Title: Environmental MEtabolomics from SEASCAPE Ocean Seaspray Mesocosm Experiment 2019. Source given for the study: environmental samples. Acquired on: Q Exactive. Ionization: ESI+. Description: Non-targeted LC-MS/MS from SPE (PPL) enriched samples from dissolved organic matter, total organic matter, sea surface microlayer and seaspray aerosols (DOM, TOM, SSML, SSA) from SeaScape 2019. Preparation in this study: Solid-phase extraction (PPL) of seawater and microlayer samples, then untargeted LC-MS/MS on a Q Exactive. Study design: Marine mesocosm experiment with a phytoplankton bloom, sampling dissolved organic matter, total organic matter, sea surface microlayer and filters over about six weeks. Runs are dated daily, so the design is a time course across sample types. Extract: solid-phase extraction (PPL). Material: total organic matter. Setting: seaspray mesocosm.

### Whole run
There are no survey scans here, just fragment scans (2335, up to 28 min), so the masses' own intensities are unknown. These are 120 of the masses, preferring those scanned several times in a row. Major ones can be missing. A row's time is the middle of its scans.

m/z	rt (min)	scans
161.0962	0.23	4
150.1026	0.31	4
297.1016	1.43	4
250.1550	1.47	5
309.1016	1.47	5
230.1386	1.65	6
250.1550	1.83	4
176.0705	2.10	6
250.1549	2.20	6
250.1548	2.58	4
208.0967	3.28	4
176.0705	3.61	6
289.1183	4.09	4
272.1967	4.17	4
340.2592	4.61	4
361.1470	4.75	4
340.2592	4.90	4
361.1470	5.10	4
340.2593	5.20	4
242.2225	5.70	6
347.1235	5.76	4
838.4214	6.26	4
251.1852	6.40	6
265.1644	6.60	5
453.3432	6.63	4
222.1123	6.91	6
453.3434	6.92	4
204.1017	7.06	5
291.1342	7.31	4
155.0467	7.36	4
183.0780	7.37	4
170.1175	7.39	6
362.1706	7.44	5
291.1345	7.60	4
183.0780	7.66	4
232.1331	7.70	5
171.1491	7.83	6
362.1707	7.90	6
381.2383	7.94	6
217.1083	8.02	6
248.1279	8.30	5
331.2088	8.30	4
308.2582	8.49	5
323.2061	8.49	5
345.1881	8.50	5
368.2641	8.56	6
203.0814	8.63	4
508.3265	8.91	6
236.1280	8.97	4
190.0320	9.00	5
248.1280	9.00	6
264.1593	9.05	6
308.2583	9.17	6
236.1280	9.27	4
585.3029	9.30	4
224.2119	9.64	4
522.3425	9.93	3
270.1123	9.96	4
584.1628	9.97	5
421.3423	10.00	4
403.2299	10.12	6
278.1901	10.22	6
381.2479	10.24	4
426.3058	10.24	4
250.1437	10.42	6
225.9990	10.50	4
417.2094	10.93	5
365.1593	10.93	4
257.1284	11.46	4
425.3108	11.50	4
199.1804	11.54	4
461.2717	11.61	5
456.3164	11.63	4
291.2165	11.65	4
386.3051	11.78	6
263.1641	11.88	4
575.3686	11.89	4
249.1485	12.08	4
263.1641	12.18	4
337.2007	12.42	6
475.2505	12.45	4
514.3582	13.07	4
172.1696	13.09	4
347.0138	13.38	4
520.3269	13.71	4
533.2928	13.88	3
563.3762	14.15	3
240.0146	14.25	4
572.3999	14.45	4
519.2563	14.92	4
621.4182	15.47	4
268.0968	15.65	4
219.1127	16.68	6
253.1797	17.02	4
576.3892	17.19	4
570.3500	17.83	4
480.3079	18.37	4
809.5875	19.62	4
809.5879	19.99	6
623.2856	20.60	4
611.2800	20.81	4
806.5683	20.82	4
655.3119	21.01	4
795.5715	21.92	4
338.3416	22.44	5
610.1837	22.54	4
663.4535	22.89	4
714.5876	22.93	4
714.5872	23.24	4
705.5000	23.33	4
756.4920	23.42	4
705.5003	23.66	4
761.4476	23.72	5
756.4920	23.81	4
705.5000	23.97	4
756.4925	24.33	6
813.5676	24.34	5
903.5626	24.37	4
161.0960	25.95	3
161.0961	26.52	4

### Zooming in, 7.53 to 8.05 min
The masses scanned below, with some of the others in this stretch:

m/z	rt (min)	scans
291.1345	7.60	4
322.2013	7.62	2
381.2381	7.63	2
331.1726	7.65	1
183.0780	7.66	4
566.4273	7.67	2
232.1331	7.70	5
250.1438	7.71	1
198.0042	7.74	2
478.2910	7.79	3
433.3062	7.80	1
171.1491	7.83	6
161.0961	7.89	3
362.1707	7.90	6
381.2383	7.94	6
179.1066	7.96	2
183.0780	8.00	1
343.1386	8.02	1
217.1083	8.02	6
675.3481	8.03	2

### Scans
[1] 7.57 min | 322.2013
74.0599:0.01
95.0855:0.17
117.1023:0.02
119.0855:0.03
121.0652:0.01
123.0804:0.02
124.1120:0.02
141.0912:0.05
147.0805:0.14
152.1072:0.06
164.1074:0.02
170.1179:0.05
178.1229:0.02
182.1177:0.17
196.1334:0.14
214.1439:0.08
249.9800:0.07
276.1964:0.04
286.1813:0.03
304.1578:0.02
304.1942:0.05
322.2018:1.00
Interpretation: Ion C18H28NO4+, likely [M+H]+ of C18H27NO4; structure open. Likely class: Phenol ethers.
Peaks: 74.0599: C3H8NO+ | 95.0855: C7H11+ | 119.0855: C9H11+ | 121.0652: C8H9O+ | 123.0804: C8H11O+ | 124.1120: C8H14N+ | 141.0912: C8H13O2+ | 147.0805: C10H11O+ | 152.1072: C9H14NO+ | 164.1074: C10H14NO+ | 170.1179: C9H16NO2+ | 178.1229: C11H16NO+ | 182.1177: C10H16NO2+ | 196.1334: C11H18NO2+ | 214.1439: C11H20NO3+ | 276.1964: C17H26NO2+ (loss of CH2O2) | 322.2018: C18H28NO4+ (precursor)

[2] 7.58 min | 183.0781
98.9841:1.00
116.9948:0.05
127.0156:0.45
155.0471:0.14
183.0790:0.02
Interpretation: Best structure, with high confidence: Triethyl phosphate, CCOP(=O)(OCC)OCC (C6H15O4P, [M+H]+). Likely class: Organic phosphoric acids and derivatives.
Peaks: 98.9841: H4O4P+ (loss of C6H12) | 127.0156: C2H8O4P+ (loss of C4H8) | 155.0471: C4H12O4P+ (loss of C2H4) | 183.0790: C6H16O4P+ (precursor)
Chance of each structure for C6H15O4P [M+H]+: 0.98 Triethyl phosphate, CCOP(=O)(OCC)OCC | 0.02 not listed

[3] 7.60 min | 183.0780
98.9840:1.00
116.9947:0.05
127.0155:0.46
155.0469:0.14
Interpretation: Best structure, with high confidence: Triethyl phosphate, CCOP(=O)(OCC)OCC (C6H15O4P, [M+H]+). Likely class: Organic phosphoric acids and derivatives.
Peaks: 98.9840: H4O4P+ (loss of C6H12) | 127.0155: C2H8O4P+ (loss of C4H8) | 155.0469: C4H12O4P+ (loss of C2H4)
Chance of each structure for C6H15O4P [M+H]+: 0.98 Triethyl phosphate, CCOP(=O)(OCC)OCC | 0.02 not listed

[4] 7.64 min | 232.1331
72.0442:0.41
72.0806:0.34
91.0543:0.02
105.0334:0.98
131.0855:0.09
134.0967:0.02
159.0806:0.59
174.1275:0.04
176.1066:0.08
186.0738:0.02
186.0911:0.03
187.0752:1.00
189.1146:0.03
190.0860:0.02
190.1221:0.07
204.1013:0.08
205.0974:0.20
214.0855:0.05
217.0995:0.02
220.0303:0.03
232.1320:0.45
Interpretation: Ion formula C14H18NO2+; adduct and structure open.
Peaks: 72.0442: C3H6NO+ | 72.0806: C4H10N+ | 105.0334: C7H5O+ | 131.0855: C10H11+ | 159.0806: C11H11O+ (loss of C3H7NO) | 176.1066: C11H14NO+ (loss of C3H4O) | 187.0752: C12H11O2+ (loss of C2H7N) | 190.1221: C12H16NO+ (loss of C2H2O) | 204.1013: C12H14NO2+ (loss of C2H4) | 232.1320: C14H18NO2+ (precursor)

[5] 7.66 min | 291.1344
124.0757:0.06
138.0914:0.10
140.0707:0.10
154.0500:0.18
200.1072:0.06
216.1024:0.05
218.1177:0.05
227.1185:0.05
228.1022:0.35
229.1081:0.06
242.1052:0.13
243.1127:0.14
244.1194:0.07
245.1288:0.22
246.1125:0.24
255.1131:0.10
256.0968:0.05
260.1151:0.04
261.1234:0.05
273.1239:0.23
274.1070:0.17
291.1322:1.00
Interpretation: Ion C15H19N2O4+, likely [M+H]+ of C15H18N2O4; structure open.
Peaks: 124.0757: C7H10NO+ | 138.0914: C8H12NO+ | 140.0707: C7H10NO2+ | 154.0500: C7H8NO3+ | 200.1072: C13H14NO+ (loss of C2H5NO3) | 216.1024: C13H14NO2+ (loss of C2H5NO2) | 218.1177: C13H16NO2+ (loss of C2H3NO2) | 227.1185: C14H15N2O+ (loss of CH2O2 + H2O) | 228.1022: C14H14NO2+ (loss of CH5NO2) | 242.1052: C14H14N2O2+• | 243.1127: C14H15N2O2+ (loss of CH4O2) | 245.1288: C14H17N2O2+ (loss of CH2O2) | 246.1125: C14H16NO3+ (loss of CH3NO) | 255.1131: C15H15N2O2+ (loss of 2 H2O) | 256.0968: C15H14NO3+ (loss of H2O + NH3) | 260.1151: C14H16N2O3+• | 261.1234: C14H17N2O3+ (loss of CH2O) | 273.1239: C15H17N2O3+ (loss of H2O) | 274.1070: C15H16NO4+ (loss of NH3) | 291.1322: C15H19N2O4+ (precursor)

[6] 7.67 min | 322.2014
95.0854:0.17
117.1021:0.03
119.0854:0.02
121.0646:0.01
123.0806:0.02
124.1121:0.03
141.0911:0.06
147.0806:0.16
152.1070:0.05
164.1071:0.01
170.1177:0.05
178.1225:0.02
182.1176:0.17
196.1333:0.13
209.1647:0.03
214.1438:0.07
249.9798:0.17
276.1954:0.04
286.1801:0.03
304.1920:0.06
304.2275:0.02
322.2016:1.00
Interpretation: Ion C18H28NO4+, likely [M+H]+ of C18H27NO4; structure open. Likely class: Phenol ethers.
Peaks: 95.0854: C7H11+ | 119.0854: C9H11+ | 121.0646: C8H9O+ | 123.0806: C8H11O+ | 124.1121: C8H14N+ | 141.0911: C8H13O2+ | 147.0806: C10H11O+ | 152.1070: C9H14NO+ | 164.1071: C10H14NO+ | 170.1177: C9H16NO2+ | 178.1225: C11H16NO+ | 182.1176: C10H16NO2+ | 196.1333: C11H18NO2+ | 214.1438: C11H20NO3+ | 276.1954: C17H26NO2+ (loss of CH2O2) | 286.1801: C18H24NO2+ (loss of 2 H2O) | 322.2016: C18H28NO4+ (precursor)

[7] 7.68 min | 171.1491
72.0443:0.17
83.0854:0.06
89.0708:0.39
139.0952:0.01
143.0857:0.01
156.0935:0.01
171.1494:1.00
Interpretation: Ion C9H19N2O+, likely [M+H]+ of C9H18N2O; structure open.
Peaks: 72.0443: C3H6NO+ (loss of C6H13N) | 83.0854: C6H11+ (loss of C3H8N2O) | 89.0708: C3H9N2O+ (loss of C6H10) | 171.1494: C9H19N2O+ (precursor)
Chance of each structure for C9H18N2O [M+H]+: 0.28 3-Cyclohexyl-1,1-dimethylurea, CN(C)C(=O)NC1CCCCC1 | 0.72 not listed

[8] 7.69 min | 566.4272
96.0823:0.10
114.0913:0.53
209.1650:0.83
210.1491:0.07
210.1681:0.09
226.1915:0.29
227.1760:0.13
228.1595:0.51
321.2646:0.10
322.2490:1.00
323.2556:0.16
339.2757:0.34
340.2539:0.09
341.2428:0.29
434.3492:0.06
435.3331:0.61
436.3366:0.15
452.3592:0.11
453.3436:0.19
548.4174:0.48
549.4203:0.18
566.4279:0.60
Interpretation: Best ion formula, uncertain: C30H56N5O5+.
Peaks: 114.0913: C6H12NO+ | 209.1650: C12H21N2O+ | 210.1491: C12H20NO2+ | 226.1915: C12H24N3O+ | 227.1760: C12H23N2O2+ | 228.1595: C12H22NO3+ | 321.2646: C18H33N4O+ | 322.2490: C18H32N3O2+ | 323.2556: C18H33N3O2+• | 339.2757: C18H35N4O2+ | 341.2428: C18H33N2O4+ | 434.3492: C24H44N5O2+ | 435.3331: C24H43N4O3+ | 452.3592: C24H46N5O3+ | 453.3436: C24H45N4O4+ | 548.4174: C30H54N5O4+ (loss of H2O) | 566.4279: C30H56N5O5+ (precursor)
Chance of each structure for C30H55N5O5 [M+H]+: 0.11 O=C1CCCCCNC(=O)CCCCCNC(=O)CCCCCNC(=O)CCCCCNC(=O)CCCCCN1 | 0.07 N#CCCCCCNC(=O)CCCCCNC(=O)CCCCCNC(=O)CCCCCNC(=O)CCCCCO (in silico) | 0.82 not listed

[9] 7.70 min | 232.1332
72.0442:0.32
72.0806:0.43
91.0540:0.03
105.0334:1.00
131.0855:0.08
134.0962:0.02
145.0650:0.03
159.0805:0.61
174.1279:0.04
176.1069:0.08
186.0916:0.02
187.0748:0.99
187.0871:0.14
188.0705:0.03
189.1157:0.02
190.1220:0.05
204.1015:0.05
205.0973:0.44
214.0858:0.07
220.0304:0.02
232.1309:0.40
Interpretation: Ion formula C14H18NO2+; adduct and structure open.
Peaks: 72.0442: C3H6NO+ | 72.0806: C4H10N+ | 105.0334: C7H5O+ | 131.0855: C10H11+ | 159.0805: C11H11O+ (loss of C3H7NO) | 176.1069: C11H14NO+ (loss of C3H4O) | 187.0748: C12H11O2+ (loss of C2H7N) | 190.1220: C12H16NO+ (loss of C2H2O) | 204.1015: C12H14NO2+ (loss of C2H4) | 232.1309: C14H18NO2+ (precursor)

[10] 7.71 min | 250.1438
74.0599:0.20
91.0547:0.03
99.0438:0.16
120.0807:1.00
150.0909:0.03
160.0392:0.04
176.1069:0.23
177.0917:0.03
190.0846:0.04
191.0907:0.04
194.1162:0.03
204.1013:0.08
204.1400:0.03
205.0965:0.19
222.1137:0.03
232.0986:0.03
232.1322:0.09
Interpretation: Ion formula C14H20NO3+; adduct and structure open.
Peaks: 74.0599: C3H8NO+ | 99.0438: C5H7O2+ | 120.0807: C8H10N+ | 176.1069: C11H14NO+ (loss of C3H6O2) | 204.1013: C12H14NO2+ (loss of C2H6O) | 232.1322: C14H18NO2+ (loss of H2O)

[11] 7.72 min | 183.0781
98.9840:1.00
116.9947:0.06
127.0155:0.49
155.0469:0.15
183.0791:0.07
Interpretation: Best structure, with high confidence: Triethyl phosphate, CCOP(=O)(OCC)OCC (C6H15O4P, [M+H]+). Likely class: Organic phosphoric acids and derivatives.
Peaks: 98.9840: H4O4P+ (loss of C6H12) | 127.0155: C2H8O4P+ (loss of C4H8) | 155.0469: C4H12O4P+ (loss of C2H4) | 183.0791: C6H16O4P+ (precursor)
Chance of each structure for C6H15O4P [M+H]+: 0.98 Triethyl phosphate, CCOP(=O)(OCC)OCC | 0.02 not listed

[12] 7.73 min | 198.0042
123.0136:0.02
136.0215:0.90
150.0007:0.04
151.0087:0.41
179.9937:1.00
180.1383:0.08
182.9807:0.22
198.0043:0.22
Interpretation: Ion C8H8NOS2+, likely [M+H]+ of C8H7NOS2; structure open. Likely class: Benzothiazoles.
Peaks: 136.0215: C7H6NS+ (loss of CH2OS) | 151.0087: C7H5NOS+• | 179.9937: C8H6NS2+ (loss of H2O) | 182.9807: C7H5NOS2+• | 198.0043: C8H8NOS2+ (precursor)
Chance of each structure for C8H7NOS2 [M+H]+: 0.21 2-methylsulfinyl-1,3-benzothiazole, CS(=O)c1nc2ccccc2s1 (in silico) | 0.79 not listed

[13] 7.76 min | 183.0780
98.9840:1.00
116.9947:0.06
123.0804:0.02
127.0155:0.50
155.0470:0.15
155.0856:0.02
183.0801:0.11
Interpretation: Best structure, with high confidence: Triethyl phosphate, CCOP(=O)(OCC)OCC (C6H15O4P, [M+H]+). Likely class: Organic phosphoric acids and derivatives.
Peaks: 98.9840: H4O4P+ (loss of C6H12) | 127.0155: C2H8O4P+ (loss of C4H8) | 155.0470: C4H12O4P+ (loss of C2H4) | 183.0801: C6H16O4P+ (precursor)
Chance of each structure for C6H15O4P [M+H]+: 0.98 Triethyl phosphate, CCOP(=O)(OCC)OCC | 0.02 not listed

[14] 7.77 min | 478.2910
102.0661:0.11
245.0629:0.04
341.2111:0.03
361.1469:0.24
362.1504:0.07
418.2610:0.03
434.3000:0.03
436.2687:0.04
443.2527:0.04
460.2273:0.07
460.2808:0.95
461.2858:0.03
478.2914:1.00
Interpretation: Ion C25H40N3O6+, likely [M+H]+ of C25H39N3O6; structure open.
Peaks: 102.0661: C3H8N3O+ | 443.2527: C25H35N2O5+ (loss of H2O + NH3) | 460.2808: C25H38N3O5+ (loss of H2O) | 478.2914: C25H40N3O6+ (precursor)

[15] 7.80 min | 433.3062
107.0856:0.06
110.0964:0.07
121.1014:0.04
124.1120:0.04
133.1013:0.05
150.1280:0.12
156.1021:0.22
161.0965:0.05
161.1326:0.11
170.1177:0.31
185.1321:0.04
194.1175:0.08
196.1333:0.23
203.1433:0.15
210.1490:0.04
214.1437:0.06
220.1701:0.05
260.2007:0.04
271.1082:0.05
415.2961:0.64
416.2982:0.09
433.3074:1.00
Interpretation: Ion formula C25H41N2O4+; adduct and structure open.
Peaks: 107.0856: C8H11+ | 110.0964: C7H12N+ | 121.1014: C9H13+ | 124.1120: C8H14N+ | 133.1013: C10H13+ | 150.1280: C10H16N+ | 156.1021: C8H14NO2+ | 161.0965: C11H13O+ | 161.1326: C12H17+ | 170.1177: C9H16NO2+ | 185.1321: C14H17+ | 194.1175: C11H16NO2+ | 196.1333: C11H18NO2+ | 203.1433: C14H19O+ | 210.1490: C12H20NO2+ | 214.1437: C11H20NO3+ | 220.1701: C14H22NO+ | 260.2007: C17H26NO+ | 415.2961: C25H39N2O3+ (loss of H2O) | 433.3074: C25H41N2O4+ (precursor)

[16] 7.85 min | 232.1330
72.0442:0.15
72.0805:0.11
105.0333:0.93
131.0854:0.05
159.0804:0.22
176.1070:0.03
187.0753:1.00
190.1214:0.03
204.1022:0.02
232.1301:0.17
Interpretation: Ion formula C14H18NO2+; adduct and structure open.
Peaks: 72.0442: C3H6NO+ | 72.0805: C4H10N+ | 105.0333: C7H5O+ | 131.0854: C10H11+ | 159.0804: C11H11O+ (loss of C3H7NO) | 187.0753: C12H11O2+ (loss of C2H7N)

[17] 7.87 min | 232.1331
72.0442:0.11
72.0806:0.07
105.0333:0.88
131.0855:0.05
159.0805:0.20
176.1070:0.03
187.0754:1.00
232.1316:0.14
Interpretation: Ion formula C14H18NO2+; adduct and structure open.
Peaks: 72.0442: C3H6NO+ | 72.0806: C4H10N+ | 105.0333: C7H5O+ | 131.0855: C10H11+ | 159.0805: C11H11O+ (loss of C3H7NO) | 187.0754: C12H11O2+ (loss of C2H7N) | 232.1316: C14H18NO2+ (precursor)

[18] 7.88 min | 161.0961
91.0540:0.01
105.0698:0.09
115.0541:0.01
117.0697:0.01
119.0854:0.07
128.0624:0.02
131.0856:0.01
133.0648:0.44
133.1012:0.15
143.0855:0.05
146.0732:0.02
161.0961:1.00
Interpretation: Ion formula C11H13O+; adduct and structure open.
Peaks: 105.0698: C8H9+ (loss of C3H4O) | 119.0854: C9H11+ (loss of C2H2O) | 133.0648: C9H9O+ (loss of C2H4) | 133.1012: C10H13+ (loss of CO) | 143.0855: C11H11+ (loss of H2O) | 161.0961: C11H13O+ (precursor)

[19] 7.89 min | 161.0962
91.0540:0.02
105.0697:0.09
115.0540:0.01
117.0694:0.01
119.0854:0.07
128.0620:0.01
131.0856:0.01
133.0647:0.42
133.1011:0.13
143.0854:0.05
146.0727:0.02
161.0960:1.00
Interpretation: Ion formula C11H13O+; adduct and structure open.
Peaks: 91.0540: C7H7+ (loss of C4H6O) | 105.0697: C8H9+ (loss of C3H4O) | 119.0854: C9H11+ (loss of C2H2O) | 133.0647: C9H9O+ (loss of C2H4) | 133.1011: C10H13+ (loss of CO) | 143.0854: C11H11+ (loss of H2O) | 161.0960: C11H13O+ (precursor)

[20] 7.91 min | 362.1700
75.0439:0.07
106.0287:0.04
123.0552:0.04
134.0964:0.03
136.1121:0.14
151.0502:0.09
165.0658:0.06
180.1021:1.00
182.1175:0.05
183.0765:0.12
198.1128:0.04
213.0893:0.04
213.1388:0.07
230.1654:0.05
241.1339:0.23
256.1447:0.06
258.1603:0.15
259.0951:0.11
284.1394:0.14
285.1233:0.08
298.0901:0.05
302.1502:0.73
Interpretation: Best ion formula, uncertain: C18H24N3O5+.
Peaks: 75.0439: C3H7O2+ | 106.0287: C6H4NO+ | 123.0552: C6H7N2O+ | 136.1121: C9H14N+ | 151.0502: C7H7N2O2+ | 165.0658: C8H9N2O2+ | 180.1021: C10H14NO2+ | 182.1175: C10H16NO2+ | 183.0765: C8H11N2O3+ | 213.1388: C14H17N2+ | 230.1654: C14H20N3+ | 241.1339: C15H17N2O+ | 256.1447: C15H18N3O+ | 258.1603: C15H20N3O+ | 259.0951: C13H13N3O3+• | 284.1394: C16H18N3O2+ (loss of C2H6O3) | 285.1233: C16H17N2O3+ (loss of C2H7NO2) | 302.1502: C16H20N3O3+ (loss of C2H4O2)

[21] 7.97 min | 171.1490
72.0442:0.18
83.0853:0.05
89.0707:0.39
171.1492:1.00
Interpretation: Ion C9H19N2O+, likely [M+H]+ of C9H18N2O; structure open.
Peaks: 72.0442: C3H6NO+ (loss of C6H13N) | 83.0853: C6H11+ (loss of C3H8N2O) | 89.0707: C3H9N2O+ (loss of C6H10) | 171.1492: C9H19N2O+ (precursor)
Chance of each structure for C9H18N2O [M+H]+: 0.28 3-Cyclohexyl-1,1-dimethylurea, CN(C)C(=O)NC1CCCCC1 | 0.72 not listed

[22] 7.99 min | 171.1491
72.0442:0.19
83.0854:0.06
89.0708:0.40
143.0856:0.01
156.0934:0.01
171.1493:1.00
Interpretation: Ion C9H19N2O+, likely [M+H]+ of C9H18N2O; structure open.
Peaks: 72.0442: C3H6NO+ (loss of C6H13N) | 83.0854: C6H11+ (loss of C3H8N2O) | 89.0708: C3H9N2O+ (loss of C6H10) | 171.1493: C9H19N2O+ (precursor)
Chance of each structure for C9H18N2O [M+H]+: 0.28 3-Cyclohexyl-1,1-dimethylurea, CN(C)C(=O)NC1CCCCC1 | 0.72 not listed

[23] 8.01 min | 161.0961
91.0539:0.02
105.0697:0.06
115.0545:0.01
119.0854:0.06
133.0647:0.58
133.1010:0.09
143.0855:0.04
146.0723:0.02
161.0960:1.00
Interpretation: Ion formula C11H13O+; adduct and structure open.
Peaks: 105.0697: C8H9+ (loss of C3H4O) | 119.0854: C9H11+ (loss of C2H2O) | 133.0647: C9H9O+ (loss of C2H4) | 133.1010: C10H13+ (loss of CO) | 143.0855: C11H11+ (loss of H2O) | 161.0960: C11H13O+ (precursor)

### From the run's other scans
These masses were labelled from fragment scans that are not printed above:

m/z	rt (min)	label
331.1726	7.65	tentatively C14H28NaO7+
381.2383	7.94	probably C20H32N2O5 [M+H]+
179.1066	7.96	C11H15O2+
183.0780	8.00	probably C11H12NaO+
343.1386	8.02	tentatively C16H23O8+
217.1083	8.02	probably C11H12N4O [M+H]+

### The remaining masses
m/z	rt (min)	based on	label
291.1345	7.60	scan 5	probably C15H18N2O4 [M+H]+
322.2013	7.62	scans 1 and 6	probably C18H27NO4 [M+H]+
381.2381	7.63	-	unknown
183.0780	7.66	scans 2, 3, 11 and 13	Triethyl phosphate, C6H15O4P [M+H]+, usually a lab contaminant
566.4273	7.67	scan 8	tentatively C30H56N5O5+
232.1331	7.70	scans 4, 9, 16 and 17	C14H18NO2+
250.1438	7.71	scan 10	C14H20NO3+
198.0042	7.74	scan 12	probably C8H7NOS2 [M+H]+
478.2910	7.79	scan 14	probably C25H39N3O6 [M+H]+
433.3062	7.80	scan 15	C25H41N2O4+
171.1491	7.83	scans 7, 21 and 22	probably C9H18N2O [M+H]+
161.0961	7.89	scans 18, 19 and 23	C11H13O+
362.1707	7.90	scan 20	tentatively C18H24N3O5+
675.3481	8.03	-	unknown